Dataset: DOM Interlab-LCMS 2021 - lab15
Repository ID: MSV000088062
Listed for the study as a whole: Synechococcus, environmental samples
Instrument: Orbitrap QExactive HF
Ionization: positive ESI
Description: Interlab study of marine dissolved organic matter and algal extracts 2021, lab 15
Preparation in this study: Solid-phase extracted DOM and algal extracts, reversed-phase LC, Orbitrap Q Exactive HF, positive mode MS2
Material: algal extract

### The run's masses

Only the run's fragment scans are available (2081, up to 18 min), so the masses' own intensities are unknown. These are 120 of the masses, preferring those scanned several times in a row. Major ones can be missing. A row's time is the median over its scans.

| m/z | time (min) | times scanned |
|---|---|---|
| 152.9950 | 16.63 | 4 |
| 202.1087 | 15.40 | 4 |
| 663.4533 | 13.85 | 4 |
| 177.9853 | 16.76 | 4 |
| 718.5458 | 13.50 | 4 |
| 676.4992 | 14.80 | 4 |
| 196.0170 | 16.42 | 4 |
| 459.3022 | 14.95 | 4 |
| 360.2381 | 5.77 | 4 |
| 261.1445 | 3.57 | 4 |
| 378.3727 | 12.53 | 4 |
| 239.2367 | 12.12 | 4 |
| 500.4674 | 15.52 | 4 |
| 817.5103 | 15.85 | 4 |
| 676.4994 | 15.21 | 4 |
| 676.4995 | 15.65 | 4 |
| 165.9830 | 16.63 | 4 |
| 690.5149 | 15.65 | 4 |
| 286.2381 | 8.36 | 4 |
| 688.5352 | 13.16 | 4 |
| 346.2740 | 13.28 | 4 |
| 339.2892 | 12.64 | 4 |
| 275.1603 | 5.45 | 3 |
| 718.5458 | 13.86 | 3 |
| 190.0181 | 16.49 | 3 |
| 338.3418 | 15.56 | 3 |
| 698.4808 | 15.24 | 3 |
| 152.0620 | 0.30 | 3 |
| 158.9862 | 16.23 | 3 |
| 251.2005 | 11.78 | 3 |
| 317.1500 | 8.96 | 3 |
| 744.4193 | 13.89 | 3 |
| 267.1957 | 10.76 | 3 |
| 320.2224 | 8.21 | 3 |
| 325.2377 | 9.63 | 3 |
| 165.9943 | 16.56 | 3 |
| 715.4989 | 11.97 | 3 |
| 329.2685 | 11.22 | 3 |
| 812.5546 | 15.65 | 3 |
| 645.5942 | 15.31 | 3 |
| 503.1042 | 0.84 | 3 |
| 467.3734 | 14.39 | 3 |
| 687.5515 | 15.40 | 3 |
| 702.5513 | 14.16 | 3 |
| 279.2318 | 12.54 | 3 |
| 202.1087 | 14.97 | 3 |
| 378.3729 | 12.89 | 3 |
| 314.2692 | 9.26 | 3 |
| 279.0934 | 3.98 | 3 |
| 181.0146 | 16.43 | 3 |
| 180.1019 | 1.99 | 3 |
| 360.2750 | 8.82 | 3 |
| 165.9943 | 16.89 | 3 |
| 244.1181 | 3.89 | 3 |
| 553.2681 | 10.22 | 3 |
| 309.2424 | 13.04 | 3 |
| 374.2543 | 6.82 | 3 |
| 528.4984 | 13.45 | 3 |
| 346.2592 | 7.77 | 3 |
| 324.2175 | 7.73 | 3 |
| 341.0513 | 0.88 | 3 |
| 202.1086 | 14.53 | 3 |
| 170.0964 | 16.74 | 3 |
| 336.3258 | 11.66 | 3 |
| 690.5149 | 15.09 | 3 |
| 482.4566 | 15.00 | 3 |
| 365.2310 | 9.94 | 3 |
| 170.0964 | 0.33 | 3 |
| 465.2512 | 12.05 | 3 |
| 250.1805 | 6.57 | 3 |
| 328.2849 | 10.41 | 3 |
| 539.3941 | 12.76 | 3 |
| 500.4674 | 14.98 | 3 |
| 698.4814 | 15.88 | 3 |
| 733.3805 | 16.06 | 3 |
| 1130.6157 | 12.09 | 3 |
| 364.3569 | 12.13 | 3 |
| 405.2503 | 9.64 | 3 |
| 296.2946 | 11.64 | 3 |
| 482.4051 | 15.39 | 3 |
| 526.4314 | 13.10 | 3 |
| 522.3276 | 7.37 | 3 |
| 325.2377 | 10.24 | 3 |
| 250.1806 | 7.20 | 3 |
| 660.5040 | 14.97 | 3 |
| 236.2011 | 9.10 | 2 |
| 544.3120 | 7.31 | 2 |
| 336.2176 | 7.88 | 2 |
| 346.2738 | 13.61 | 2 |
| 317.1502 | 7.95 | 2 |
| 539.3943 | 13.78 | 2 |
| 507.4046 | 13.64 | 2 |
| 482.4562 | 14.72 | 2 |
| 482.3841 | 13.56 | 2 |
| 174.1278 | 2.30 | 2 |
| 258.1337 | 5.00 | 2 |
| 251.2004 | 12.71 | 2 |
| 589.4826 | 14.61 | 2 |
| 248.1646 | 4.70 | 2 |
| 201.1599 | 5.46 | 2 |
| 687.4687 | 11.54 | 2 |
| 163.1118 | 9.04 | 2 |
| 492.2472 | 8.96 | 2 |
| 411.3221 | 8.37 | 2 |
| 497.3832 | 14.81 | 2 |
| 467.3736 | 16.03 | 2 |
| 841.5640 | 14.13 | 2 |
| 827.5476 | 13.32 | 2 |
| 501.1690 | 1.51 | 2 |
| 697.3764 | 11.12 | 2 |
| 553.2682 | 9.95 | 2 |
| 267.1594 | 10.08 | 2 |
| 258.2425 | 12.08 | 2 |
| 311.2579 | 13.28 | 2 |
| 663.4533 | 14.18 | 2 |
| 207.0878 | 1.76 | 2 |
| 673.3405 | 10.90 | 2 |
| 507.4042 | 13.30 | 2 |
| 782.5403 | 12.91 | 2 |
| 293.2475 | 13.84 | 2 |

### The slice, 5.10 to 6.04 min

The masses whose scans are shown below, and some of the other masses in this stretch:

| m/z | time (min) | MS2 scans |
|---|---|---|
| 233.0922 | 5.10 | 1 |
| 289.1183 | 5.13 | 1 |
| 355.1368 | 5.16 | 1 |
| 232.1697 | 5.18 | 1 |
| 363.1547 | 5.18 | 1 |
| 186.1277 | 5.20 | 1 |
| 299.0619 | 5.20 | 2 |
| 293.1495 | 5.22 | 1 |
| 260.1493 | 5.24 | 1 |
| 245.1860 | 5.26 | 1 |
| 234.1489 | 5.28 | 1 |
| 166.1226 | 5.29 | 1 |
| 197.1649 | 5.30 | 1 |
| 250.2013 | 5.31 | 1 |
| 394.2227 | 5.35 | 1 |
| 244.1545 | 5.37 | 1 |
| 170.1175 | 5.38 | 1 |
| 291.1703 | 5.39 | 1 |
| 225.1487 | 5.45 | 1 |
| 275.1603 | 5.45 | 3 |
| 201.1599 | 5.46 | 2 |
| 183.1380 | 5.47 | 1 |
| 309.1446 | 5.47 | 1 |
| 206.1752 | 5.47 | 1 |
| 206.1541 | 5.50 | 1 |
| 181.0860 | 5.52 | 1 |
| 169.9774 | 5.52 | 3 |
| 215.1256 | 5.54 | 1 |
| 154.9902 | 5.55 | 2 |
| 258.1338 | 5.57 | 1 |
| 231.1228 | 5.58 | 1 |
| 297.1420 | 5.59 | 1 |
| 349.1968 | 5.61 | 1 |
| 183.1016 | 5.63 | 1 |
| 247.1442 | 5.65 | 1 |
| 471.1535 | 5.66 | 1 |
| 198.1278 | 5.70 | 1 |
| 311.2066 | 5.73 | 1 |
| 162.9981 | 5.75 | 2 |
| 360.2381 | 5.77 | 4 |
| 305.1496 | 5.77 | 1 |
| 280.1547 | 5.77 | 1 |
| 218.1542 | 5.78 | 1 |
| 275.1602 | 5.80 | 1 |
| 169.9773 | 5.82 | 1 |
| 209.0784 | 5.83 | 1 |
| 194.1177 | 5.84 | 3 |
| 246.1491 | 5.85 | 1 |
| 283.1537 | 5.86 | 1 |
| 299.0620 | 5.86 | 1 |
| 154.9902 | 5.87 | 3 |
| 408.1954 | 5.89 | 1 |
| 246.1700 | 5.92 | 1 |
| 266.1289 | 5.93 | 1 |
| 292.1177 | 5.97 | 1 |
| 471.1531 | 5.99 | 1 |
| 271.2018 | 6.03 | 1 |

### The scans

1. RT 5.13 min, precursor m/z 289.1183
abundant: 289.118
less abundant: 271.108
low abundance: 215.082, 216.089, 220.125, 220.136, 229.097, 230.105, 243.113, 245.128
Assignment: C15H17N2O4+; most likely C15H16N2O4 as [M+H]+. No structure assigned. Estimated probability 0.92.
Annotated peaks: 289.118: precursor; 271.108: C15H15N2O3+; 245.128: C14H17N2O2+; 243.113: C14H15N2O2+; 230.105: C13H14N2O2+•; 229.097: C13H13N2O2+; 215.082: C12H11N2O2+

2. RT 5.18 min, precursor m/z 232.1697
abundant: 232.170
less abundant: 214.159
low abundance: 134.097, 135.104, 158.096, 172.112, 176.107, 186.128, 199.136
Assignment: C15H22NO+; most likely C15H21NO as [M+H]+. No structure assigned. Estimated probability 0.93.
Annotated peaks: 232.170: precursor; 214.159: C15H20N+; 186.128: C13H16N+; 172.112: C12H14N+; 158.096: C11H12N+; 134.097: C9H12N+

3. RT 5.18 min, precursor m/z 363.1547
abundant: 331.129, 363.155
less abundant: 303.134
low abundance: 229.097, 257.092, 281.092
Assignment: C18H23N2O6+; most likely C18H22N2O6 as [M+H]+. No structure assigned. Estimated probability 0.98.
Annotated peaks: 363.155: precursor; 331.129: C17H19N2O5+; 303.134: C16H19N2O4+; 257.092: C14H13N2O3+

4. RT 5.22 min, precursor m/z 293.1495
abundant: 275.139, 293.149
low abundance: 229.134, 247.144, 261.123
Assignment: Composition C15H21N2O4+; not identified further. Estimated probability 0.99.
Candidates for C15H20N2O4 [M+H]+, with the chance of each: Epiderstatin, CC1CC(C)C(O)=NC1=CC(=O)CC1CC(=O)N=C(O)C1: 0.44; CC1(C)CC(=N)C(=C(O)CC2CC(=O)NC(=O)C2)C(=O)C1: 0.03; none of these: 0.53
Annotated peaks: 293.149: precursor; 275.139: C15H19N2O3+; 261.123: C14H17N2O3+; 229.134: C14H17N2O+

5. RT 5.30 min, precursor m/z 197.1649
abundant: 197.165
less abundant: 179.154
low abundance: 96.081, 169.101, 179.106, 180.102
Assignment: Composition C11H21N2O+; not identified further. Estimated probability 0.98.
Annotated peaks: 197.165: precursor; 179.154: C11H19N2+; 96.081: C6H10N+

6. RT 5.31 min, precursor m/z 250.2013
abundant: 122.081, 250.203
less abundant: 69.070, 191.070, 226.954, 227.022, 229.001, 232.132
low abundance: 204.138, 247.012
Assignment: Best ion formula, uncertain: C12H28NO4+.

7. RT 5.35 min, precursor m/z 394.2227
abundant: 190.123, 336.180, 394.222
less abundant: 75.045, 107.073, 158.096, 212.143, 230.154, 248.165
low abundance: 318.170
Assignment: Composition C21H32NO6+; not identified further. Estimated probability 0.96.
Annotated peaks: 394.222: precursor; 336.180: C18H26NO5+; 318.170: C18H24NO4+; 248.165: C15H22NO2+; 230.154: C15H20NO+; 212.143: C15H18N+; 190.123: C12H16NO+; 158.096: C11H12N+; 107.073: C7H9N+•; 75.045: C3H7O2+

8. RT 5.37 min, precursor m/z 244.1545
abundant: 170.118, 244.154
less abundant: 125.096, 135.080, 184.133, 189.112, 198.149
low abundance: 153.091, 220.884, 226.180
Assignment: Composition C12H22NO4+; not identified further. Estimated probability 0.99.
Annotated peaks: 244.154: precursor; 198.149: C11H20NO2+; 189.112: C9H17O4+; 184.133: C10H18NO2+; 170.118: C9H16NO2+; 153.091: C9H13O2+; 135.080: C9H11O+; 125.096: C8H13O+

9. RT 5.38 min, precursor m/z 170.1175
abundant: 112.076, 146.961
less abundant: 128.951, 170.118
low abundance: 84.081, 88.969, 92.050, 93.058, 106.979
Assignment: C9H16NO2+; most likely C9H15NO2 as [M+H]+. No structure assigned.

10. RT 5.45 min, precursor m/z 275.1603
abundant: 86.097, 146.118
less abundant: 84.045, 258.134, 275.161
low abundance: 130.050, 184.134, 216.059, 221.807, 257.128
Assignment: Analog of gamma-Glutamylleucine (CC(C)CC(NC(=O)CCC(N)C(=O)O)C(=O)O); mass difference +14.0157, +CH2. Ion C12H23N2O5+, neutral C12H22N2O5. Most simply one more CH2 (methylated form or homolog), position undetermined. Treat the relationship as a lead only.
Annotated peaks: 275.161: precursor; 258.134: C12H20NO5+; 184.134: C10H18NO2+; 146.118: C7H16NO2+; 130.050: C5H8NO3+; 86.097: C5H12N+; 84.045: C4H6NO+

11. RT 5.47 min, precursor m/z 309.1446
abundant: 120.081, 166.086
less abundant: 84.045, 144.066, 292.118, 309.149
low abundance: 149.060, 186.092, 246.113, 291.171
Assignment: C15H21N2O5+; most likely C15H20N2O5 as [M+H]+. No structure assigned. Estimated probability 0.98. Class: Carboxylic acids and derivatives.
Candidates for C15H20N2O5 [M+H]+, with the chance of each: COC(=O)C(N)CCC(=O)NC(Cc1ccccc1)C(=O)O (in silico): 0.16; none of these: 0.84
Annotated peaks: 309.149: precursor; 292.118: C15H18NO5+; 246.113: C14H16NO3+; 186.092: C12H12NO+; 166.086: C9H12NO2+; 149.060: C9H9O2+; 144.066: C6H10NO3+; 120.081: C8H10N+; 84.045: C4H6NO+

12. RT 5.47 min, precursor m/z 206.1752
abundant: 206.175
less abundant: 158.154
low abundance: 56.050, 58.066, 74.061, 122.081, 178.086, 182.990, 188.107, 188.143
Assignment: Composition C10H24NO3+; not identified further. Estimated probability 0.98.
Candidates, with the chance of each: hexyl-hydroxy-bis(2-hydroxyethyl)azanium, CCCCCC[N+](O)(CCO)CCO as [M]+: 0.08; N,N-bis(2-hydroxyethyl)hexan-1-amine oxide, CCCCCC[N+]([O-])(CCO)CCO as [M+H]+ (in silico): 0.04; none of these: 0.88
Annotated peaks: 206.175: precursor; 158.154: C9H20NO+; 122.081: C4H12NO3+; 74.061: C3H8NO+; 58.066: C3H8N+; 56.050: C3H6N+

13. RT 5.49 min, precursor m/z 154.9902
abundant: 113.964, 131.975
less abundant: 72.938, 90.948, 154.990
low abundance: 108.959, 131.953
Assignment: Reads as inorganic or metal-containing ion. Estimated probability 0.80.

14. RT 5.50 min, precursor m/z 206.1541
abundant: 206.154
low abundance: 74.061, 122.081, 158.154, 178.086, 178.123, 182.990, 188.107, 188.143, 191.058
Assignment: Best ion formula, uncertain: C13H20NO+.

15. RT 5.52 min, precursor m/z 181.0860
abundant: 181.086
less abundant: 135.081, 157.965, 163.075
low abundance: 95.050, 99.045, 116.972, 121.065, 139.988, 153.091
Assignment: Composition C10H13O3+; not identified further. Estimated probability 1.00.
Annotated peaks: 181.086: precursor; 163.075: C10H11O2+; 153.091: C9H13O2+; 135.081: C9H11O+; 121.065: C8H9O+; 99.045: C5H7O2+; 95.050: C6H7O+

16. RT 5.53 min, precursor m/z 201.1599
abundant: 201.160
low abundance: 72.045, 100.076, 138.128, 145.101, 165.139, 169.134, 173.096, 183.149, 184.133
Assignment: C10H21N2O2+; most likely C10H20N2O2 as [M+H]+. No structure assigned. Estimated probability 0.72.
Annotated peaks: 201.160: precursor; 184.133: C10H18NO2+; 183.149: C10H19N2O+; 169.134: C9H17N2O+; 165.139: C10H17N2+; 138.128: C9H16N+; 100.076: C5H10NO+; 72.045: C3H6NO+

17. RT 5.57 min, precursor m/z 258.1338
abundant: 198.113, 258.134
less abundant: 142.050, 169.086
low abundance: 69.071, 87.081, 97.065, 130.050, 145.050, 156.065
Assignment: Composition C12H20NO5+; not identified further. Estimated probability 0.99. Class: Carboxylic acids and derivatives.
Annotated peaks: 258.134: precursor; 198.113: C10H16NO3+; 169.086: C9H13O3+; 142.050: C6H8NO3+; 130.050: C5H8NO3+; 97.065: C6H9O+; 69.071: C5H9+

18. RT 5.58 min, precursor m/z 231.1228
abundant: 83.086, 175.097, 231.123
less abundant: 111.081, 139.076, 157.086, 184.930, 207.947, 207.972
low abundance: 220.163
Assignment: Tentative formulas, best first: C11H19O5+, score 0.91. If right, neutral C11H18O5, [M+H]+. Under C11H19O5+: fragments: 175.097 C8H15O4+, 157.086 C8H13O3+, 139.076 C8H11O2+, 111.081 C7H11O+, 83.086 C6H11+.

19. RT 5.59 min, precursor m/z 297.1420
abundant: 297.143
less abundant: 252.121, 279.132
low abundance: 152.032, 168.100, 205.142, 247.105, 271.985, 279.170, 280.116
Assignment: C12H22N2NaO5+; most likely C12H22N2O5 as [M+Na]+. No structure assigned. Estimated probability 0.99. Class: Carboxylic acids and derivatives.
Candidates for C12H22N2O5 [M+Na]+, with the chance of each: 7-[[(4S)-4-amino-4-carboxybutanoyl]amino]heptanoic acid, NC(CCC(=O)NCCCCCCC(=O)O)C(=O)O: 0.17; COC(=O)CCCCCNC(=O)CCC(N)C(=O)O (in silico): 0.04; none of these: 0.79
Annotated peaks: 297.143: precursor; 280.116: C12H19NNaO5+; 279.132: C12H20N2NaO4+; 252.121: C11H19NNaO4+; 168.100: C7H15NNaO2+; 152.032: C5H7NNaO3+

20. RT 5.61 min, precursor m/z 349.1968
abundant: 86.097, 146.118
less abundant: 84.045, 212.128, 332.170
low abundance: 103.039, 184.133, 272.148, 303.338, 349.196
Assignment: Composition C15H29N2O7+; not identified further. Estimated probability 0.97. Class: Carboxylic acids and derivatives.
Annotated peaks: 349.196: precursor; 332.170: C15H26NO7+; 212.128: C11H18NO3+; 184.133: C10H18NO2+; 146.118: C7H16NO2+; 103.039: C4H7O3+; 86.097: C5H12N+; 84.045: C4H6NO+

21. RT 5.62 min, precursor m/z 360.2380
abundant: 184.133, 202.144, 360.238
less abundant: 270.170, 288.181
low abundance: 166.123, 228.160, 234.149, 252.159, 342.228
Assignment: C18H34NO6+; most likely C18H33NO6 as [M+H]+. No structure assigned. Estimated probability 0.92.
Annotated peaks: 360.238: precursor; 342.228: C18H32NO5+; 288.181: C14H26NO5+; 270.170: C14H24NO4+; 228.160: C12H22NO3+; 202.144: C10H20NO3+; 184.133: C10H18NO2+; 166.123: C10H16NO+

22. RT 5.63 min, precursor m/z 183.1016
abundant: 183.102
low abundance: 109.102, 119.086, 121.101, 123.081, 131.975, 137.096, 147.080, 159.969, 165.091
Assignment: C10H15O3+; most likely C10H14O3 as [M+H]+. No structure assigned. Estimated probability 0.86.
Annotated peaks: 183.102: precursor; 165.091: C10H13O2+; 147.080: C10H11O+; 137.096: C9H13O+; 123.081: C8H11O+; 121.101: C9H13+; 119.086: C9H11+; 109.102: C8H13+

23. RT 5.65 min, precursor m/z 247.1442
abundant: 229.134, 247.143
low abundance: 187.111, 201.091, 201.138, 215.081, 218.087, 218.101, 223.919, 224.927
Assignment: Best ion formula, uncertain: C14H19N2O2+. This spectrum alone may not be enough to confirm it. Estimated probability 0.80.
Annotated peaks: 247.143: precursor; 229.134: C14H17N2O+

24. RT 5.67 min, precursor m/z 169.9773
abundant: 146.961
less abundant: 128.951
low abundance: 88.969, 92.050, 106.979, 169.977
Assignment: Reads as inorganic or metal-containing ion. Estimated probability 0.80.

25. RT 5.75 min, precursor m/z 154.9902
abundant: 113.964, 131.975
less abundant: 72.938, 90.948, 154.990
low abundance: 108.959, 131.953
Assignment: Reads as inorganic or metal-containing ion. Estimated probability 0.80.

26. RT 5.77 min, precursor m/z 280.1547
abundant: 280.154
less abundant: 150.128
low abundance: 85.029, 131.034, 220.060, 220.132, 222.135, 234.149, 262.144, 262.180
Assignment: Composition C15H22NO4+; not identified further. Estimated probability 0.99.
Annotated peaks: 280.154: precursor; 262.144: C15H20NO3+; 234.149: C14H20NO2+; 150.128: C10H16N+; 85.029: C4H5O2+

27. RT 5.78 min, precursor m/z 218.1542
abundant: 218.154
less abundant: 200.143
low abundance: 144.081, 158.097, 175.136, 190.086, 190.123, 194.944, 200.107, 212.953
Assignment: Composition C14H20NO+; not identified further. Estimated probability 0.90.
Annotated peaks: 218.154: precursor; 200.143: C14H18N+; 190.123: C12H16NO+; 158.097: C11H12N+; 144.081: C10H10N+

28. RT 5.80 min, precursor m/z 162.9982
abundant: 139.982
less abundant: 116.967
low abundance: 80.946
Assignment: Reads as inorganic or metal-containing ion. Estimated probability 0.80.

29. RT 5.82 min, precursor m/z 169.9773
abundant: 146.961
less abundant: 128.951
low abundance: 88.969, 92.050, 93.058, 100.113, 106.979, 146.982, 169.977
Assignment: Reads as inorganic or metal-containing ion. Estimated probability 0.80.

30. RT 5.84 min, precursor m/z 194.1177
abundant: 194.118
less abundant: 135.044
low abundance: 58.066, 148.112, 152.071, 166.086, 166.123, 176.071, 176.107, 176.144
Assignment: Tentatively (4-carboxyphenyl)methyl-trimethylazanium, C[N+](C)(C)Cc1ccc(C(=O)O)cc1 or a related isomer (C11H16NO2, [M]+). Estimated probability 0.52.
Candidates for C11H16NO2 [M]+, with the chance of each: (4-carboxyphenyl)methyl-trimethylazanium, C[N+](C)(C)Cc1ccc(C(=O)O)cc1: 0.34; (3-carboxyphenyl)methyl-trimethylazanium, C[N+](C)(C)Cc1cccc(C(=O)O)c1: 0.06; none of these: 0.60
Annotated peaks: 194.118: precursor; 166.123: C10H16NO+; 152.071: C8H10NO2+; 135.044: C8H7O2+; 58.066: C3H8N+

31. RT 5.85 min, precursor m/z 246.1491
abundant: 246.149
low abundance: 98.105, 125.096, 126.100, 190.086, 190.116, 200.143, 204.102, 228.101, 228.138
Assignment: Composition C15H20NO2+; not identified further.

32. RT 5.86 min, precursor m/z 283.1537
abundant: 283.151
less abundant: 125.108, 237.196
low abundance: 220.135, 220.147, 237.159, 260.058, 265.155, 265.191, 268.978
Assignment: Fragments with one fitting formula: 125.108 C7H13N2+.

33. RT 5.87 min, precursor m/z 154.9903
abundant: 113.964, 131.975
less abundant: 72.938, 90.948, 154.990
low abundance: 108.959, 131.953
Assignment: Reads as inorganic or metal-containing ion. Estimated probability 0.80.

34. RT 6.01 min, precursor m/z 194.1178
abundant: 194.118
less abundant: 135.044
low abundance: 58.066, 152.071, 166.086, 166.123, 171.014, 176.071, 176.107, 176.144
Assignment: Tentatively (4-carboxyphenyl)methyl-trimethylazanium, C[N+](C)(C)Cc1ccc(C(=O)O)cc1 or a related isomer (C11H16NO2, [M]+). Estimated probability 0.52.
Candidates for C11H16NO2 [M]+, with the chance of each: (4-carboxyphenyl)methyl-trimethylazanium, C[N+](C)(C)Cc1ccc(C(=O)O)cc1: 0.33; (3-carboxyphenyl)methyl-trimethylazanium, C[N+](C)(C)Cc1cccc(C(=O)O)c1: 0.06; none of these: 0.61
Annotated peaks: 194.118: precursor; 176.107: C11H14NO+; 166.123: C10H16NO+; 135.044: C8H7O2+; 58.066: C3H8N+

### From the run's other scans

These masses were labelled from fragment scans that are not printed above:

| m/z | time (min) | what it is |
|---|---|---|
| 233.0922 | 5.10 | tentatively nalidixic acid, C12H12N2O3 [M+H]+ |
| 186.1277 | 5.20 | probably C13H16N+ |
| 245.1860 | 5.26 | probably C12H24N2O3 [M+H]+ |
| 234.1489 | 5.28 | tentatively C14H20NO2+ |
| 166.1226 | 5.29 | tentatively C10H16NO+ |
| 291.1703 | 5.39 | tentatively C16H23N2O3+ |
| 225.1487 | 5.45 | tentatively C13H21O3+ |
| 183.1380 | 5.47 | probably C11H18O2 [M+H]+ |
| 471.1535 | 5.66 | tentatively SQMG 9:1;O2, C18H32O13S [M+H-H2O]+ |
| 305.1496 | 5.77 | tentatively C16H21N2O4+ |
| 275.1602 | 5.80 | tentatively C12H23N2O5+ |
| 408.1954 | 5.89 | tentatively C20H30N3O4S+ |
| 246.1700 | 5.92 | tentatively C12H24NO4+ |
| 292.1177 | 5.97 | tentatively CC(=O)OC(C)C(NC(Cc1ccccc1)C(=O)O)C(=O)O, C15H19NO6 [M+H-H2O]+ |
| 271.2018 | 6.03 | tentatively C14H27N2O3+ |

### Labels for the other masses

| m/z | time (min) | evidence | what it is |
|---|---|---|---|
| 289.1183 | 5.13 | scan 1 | probably C15H16N2O4 [M+H]+ |
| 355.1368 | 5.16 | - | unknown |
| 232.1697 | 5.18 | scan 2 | probably C15H21NO [M+H]+ |
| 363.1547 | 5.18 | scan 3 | probably C18H22N2O6 [M+H]+ |
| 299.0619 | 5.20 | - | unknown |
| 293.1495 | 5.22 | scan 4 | C15H21N2O4+ |
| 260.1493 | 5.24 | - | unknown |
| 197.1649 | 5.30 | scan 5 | C11H21N2O+ |
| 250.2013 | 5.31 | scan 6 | tentatively C12H28NO4+ |
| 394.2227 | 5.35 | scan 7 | C21H32NO6+ |
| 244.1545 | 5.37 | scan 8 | C12H22NO4+ |
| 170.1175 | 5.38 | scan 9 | probably C9H15NO2 [M+H]+ |
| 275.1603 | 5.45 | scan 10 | C12H23N2O5+ |
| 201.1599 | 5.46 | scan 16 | probably C10H20N2O2 [M+H]+ |
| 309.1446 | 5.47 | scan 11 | probably C15H20N2O5 [M+H]+ |
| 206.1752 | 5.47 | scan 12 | C10H24NO3+ |
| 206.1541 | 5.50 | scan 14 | tentatively C13H20NO+ |
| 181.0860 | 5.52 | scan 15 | C10H13O3+ |
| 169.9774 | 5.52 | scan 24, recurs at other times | probably an inorganic or metal-containing ion (perhaps background, or a peak's tail) |
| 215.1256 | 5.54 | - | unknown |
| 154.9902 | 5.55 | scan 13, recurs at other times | probably an inorganic or metal-containing ion (perhaps background, or a peak's tail) |
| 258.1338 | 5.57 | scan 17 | C12H20NO5+ |
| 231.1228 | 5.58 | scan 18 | unknown |
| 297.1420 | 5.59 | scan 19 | probably C12H22N2O5 [M+Na]+ |
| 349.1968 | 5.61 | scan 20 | C15H29N2O7+ |
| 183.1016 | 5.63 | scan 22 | probably C10H14O3 [M+H]+ |
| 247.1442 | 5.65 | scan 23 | tentatively C14H19N2O2+ |
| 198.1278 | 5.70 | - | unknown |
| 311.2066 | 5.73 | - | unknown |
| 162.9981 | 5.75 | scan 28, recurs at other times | probably an inorganic or metal-containing ion (perhaps background, or a peak's tail) |
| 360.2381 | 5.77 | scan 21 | probably C18H33NO6 [M+H]+ |
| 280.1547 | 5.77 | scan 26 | C15H22NO4+ |
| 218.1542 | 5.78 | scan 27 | C14H20NO+ |
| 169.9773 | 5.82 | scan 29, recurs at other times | probably an inorganic or metal-containing ion (perhaps background, or a peak's tail) |
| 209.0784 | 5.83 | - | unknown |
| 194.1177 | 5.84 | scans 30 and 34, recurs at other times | tentatively (4-carboxyphenyl)methyl-trimethylazanium or an isomer, C11H16NO2 [M]+, usually a lab contaminant (perhaps background, or a peak's tail) |
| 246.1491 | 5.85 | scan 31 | probably C15H20NO2+ |
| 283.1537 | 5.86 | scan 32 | unknown |
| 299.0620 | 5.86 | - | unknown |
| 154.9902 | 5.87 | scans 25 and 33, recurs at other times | probably an inorganic or metal-containing ion (perhaps background, or a peak's tail) |
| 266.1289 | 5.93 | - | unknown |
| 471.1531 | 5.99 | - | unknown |